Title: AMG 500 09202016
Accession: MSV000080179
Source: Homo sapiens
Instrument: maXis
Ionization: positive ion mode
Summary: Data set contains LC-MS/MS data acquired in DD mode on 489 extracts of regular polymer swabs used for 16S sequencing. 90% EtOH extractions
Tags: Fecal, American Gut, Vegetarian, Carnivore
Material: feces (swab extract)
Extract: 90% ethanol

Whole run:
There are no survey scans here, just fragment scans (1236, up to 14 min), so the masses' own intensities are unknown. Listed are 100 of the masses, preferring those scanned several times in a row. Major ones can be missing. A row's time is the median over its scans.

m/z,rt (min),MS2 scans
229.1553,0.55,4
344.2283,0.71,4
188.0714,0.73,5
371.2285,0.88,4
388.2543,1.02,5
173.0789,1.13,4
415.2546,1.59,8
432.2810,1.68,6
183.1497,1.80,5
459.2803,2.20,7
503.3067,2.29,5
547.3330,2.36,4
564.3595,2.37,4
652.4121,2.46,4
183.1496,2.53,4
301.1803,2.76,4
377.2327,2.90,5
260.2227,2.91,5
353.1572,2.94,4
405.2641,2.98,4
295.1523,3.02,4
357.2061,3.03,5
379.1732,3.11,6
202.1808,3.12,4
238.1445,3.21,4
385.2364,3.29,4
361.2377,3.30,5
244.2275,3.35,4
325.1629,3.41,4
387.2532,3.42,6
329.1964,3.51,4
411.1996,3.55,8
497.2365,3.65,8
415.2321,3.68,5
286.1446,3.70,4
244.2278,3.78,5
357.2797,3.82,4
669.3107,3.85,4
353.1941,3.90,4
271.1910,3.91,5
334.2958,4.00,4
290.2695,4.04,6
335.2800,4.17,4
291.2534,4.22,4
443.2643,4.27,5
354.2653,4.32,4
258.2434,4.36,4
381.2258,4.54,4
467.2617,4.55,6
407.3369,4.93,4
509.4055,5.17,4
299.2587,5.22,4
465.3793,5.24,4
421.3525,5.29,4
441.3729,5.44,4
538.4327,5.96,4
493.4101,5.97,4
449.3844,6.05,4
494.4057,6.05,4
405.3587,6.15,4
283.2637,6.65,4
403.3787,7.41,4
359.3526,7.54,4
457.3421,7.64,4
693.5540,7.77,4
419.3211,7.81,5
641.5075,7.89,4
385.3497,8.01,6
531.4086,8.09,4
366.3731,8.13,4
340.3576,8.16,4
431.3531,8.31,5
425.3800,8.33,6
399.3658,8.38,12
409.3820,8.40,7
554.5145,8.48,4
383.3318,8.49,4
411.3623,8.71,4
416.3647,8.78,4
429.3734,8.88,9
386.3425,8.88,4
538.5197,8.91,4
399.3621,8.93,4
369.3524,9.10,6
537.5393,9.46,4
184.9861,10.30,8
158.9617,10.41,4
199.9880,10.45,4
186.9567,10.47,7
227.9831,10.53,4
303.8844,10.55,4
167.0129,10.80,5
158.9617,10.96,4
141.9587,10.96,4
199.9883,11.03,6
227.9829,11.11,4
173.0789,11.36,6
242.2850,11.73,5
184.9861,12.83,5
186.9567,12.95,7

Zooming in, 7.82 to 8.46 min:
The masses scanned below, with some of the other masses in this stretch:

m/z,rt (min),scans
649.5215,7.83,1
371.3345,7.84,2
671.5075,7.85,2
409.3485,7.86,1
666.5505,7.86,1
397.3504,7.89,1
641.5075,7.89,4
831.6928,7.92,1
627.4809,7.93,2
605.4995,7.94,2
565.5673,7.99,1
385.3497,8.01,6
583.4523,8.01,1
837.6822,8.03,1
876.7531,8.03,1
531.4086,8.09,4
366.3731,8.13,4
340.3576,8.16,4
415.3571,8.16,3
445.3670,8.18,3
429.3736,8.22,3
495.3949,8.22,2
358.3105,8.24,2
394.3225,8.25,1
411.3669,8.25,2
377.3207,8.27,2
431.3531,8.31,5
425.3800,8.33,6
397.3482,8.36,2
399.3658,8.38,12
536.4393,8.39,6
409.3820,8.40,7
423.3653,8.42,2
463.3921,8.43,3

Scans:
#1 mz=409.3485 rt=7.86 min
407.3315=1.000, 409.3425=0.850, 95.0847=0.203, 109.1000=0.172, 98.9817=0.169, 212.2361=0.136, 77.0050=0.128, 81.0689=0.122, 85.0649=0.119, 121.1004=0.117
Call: Small ions: 121.1004 C9H13+, 95.0847 C7H11+, 85.0649 C5H9O+. Candidate ion formulas, none certain: C29H45O+, score 0.21. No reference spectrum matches.

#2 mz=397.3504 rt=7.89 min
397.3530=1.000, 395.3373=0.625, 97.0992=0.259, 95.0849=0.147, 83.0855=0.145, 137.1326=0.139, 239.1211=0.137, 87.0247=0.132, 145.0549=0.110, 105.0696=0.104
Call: Small ions: 137.1326 C10H17+, 105.0696 C8H9+, 95.0849 C7H11+, 83.0855 C6H11+. Formula: undetermined. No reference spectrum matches.

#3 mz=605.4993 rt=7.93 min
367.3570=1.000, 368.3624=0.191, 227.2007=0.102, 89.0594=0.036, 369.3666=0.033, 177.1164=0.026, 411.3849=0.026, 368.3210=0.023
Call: Ion C34H69O8+, likely [M+H]+ of C34H68O8; structure open. Confidence 0.92. Class: Fatty Acyls.
Ranked candidates for C34H68O8 [M+H]+: CCCCCCCCCCCCCCCCCCCCCC(=O)OCCOCCOCCOCCOCCOCCO (in silico) 0.20; something else 0.80
Peak formulas, by exact mass: m/z 227.2007 C14H27O2+; m/z 367.3570 C24H47O2+

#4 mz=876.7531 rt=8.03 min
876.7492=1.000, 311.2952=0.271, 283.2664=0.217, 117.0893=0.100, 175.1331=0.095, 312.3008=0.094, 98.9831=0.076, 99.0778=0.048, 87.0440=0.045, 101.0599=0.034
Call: Small ions: 101.0599 C5H9O2+, 87.0440 C4H7O2+. Formula: undetermined. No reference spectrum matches.

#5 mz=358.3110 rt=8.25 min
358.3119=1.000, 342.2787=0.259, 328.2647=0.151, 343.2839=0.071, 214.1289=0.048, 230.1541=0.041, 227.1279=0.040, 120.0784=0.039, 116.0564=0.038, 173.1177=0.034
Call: Tentative composition C24H40NO+.

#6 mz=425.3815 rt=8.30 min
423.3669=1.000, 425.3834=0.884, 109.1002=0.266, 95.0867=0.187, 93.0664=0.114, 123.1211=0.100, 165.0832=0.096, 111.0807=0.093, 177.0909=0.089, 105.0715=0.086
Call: Small ions: 111.0807 C7H11O+. Formula: undetermined. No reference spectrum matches.

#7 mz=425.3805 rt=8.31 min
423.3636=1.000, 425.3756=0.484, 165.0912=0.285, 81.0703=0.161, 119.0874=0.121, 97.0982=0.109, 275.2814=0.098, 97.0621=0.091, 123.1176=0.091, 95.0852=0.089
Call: Tentative composition C30H49O+. This scan alone may not settle the call.

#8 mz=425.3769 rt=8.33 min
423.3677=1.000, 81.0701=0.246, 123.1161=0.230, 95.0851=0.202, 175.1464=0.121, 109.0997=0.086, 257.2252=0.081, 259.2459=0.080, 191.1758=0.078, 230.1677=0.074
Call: Tentative composition C30H49O+.

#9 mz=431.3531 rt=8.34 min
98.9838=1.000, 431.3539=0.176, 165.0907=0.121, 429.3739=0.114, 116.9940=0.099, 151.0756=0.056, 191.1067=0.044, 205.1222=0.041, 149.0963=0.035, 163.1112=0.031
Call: Tentative composition C28H47O3+. This scan alone may not settle the call. Much of the strong signal is not assigned to this ion.

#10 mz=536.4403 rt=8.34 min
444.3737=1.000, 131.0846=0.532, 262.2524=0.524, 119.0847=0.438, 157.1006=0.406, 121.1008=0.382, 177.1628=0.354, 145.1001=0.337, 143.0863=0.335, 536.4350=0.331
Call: Small ions: 157.1006 C12H13+, 131.0846 C10H11+, 121.1008 C9H13+, 119.0847 C9H11+. Formula: undetermined. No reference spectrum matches.

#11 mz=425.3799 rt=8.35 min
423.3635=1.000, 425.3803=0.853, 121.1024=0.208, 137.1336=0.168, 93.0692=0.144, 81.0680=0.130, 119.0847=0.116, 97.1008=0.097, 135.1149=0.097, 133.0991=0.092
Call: Small ions: 119.0847 C9H11+, 97.1008 C7H13+, 93.0692 C7H9+. Candidate ion formulas, none certain: C30H49O+, score 0.25. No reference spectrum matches.

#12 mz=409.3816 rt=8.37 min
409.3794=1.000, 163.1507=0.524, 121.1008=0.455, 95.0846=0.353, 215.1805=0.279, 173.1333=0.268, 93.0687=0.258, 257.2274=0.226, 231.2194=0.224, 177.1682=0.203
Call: Small ions: 121.1008 C9H13+, 95.0846 C7H11+. Formula: undetermined. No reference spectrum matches.

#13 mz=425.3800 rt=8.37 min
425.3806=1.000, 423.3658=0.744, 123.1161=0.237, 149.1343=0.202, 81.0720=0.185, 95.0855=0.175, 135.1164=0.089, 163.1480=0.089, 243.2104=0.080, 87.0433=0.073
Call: Small ions: 163.1480 C12H19+, 135.1164 C10H15+, 123.1161 C9H15+, 95.0855 C7H11+, 87.0433 C4H7O2+. Formula: undetermined. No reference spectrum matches.

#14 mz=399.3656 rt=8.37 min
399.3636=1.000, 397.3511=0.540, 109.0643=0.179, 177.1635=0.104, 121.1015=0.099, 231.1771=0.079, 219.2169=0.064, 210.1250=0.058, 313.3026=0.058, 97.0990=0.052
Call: Small ions: 121.1015 C9H13+. Candidate ion formulas, none certain: C25H51OS+, score 0.09. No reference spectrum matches.

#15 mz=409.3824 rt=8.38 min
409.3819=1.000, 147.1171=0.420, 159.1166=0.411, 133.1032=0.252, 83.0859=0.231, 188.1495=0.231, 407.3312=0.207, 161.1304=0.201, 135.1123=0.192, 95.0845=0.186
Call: Tentative composition C30H49+.

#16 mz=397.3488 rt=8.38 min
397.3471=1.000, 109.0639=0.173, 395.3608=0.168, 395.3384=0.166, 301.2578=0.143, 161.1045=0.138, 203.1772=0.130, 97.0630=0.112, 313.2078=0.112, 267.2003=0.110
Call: Tentative composition C28H45O+. This scan alone may not settle the call.

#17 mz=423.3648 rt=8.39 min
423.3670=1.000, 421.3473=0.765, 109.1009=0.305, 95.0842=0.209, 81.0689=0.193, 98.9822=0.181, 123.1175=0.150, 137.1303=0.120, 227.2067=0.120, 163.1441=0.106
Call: Small ions: 163.1441 C7H19N2O2+, 123.1175 C9H15+, 109.1009 C8H13+, 81.0689 C6H9+. Formula: undetermined. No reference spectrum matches.

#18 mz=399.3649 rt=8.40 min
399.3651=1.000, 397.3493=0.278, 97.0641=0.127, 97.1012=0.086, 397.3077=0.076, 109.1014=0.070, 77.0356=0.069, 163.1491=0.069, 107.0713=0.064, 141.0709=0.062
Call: Small ions: 109.1014 C8H13+, 97.1012 C7H13+. Formula: undetermined. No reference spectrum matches.

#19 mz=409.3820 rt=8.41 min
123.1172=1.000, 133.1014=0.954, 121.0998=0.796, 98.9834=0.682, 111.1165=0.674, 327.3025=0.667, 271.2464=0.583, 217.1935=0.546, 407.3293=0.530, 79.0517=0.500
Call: Composition C30H49+; not identified further. This scan alone may not settle the call.

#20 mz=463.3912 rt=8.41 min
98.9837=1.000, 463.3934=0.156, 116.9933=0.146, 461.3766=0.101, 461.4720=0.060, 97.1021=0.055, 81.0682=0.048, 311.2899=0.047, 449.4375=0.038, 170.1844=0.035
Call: Tentative composition C26H56O4P+. This scan alone may not settle the call. Confidence 0.75.
Peak formulas, by exact mass: m/z 98.9837 H4O4P+; m/z 463.3934 C26H56O4P+ (precursor)

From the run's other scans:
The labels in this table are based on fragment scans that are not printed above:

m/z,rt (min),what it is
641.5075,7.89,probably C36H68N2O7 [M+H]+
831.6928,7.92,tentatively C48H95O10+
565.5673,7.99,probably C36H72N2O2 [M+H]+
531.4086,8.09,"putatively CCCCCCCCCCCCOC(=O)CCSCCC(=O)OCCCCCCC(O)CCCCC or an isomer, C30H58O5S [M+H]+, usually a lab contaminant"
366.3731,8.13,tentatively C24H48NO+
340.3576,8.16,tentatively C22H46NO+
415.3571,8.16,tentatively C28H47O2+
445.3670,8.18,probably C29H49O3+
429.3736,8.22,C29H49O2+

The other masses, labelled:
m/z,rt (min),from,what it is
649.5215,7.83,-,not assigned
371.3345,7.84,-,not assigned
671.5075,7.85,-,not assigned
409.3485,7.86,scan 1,not assigned
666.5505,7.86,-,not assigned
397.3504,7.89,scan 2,not assigned
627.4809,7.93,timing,probably [M+Na]+ of the molecule that gives 605.4995 (C34H68O8)
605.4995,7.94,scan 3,probably C34H68O8 [M+H]+
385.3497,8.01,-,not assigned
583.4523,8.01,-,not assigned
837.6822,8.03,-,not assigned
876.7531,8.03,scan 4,not assigned
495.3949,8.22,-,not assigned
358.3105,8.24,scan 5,tentatively C24H40NO+
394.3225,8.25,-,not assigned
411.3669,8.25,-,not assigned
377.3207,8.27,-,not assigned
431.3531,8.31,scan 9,tentatively C28H47O3+ (the spectrum may be mixed)
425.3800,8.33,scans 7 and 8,tentatively C30H49O+
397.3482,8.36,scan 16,tentatively C28H45O+
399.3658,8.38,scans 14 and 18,not assigned
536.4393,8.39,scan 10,not assigned
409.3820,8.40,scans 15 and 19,tentatively C30H49+
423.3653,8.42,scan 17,not assigned
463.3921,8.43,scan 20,tentatively C26H56O4P+

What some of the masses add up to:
- At 7.94 min, 2 masses probably come from one molecule, C34H68O8: 605.4995 [M+H]+ and 627.4809 [M+Na]+.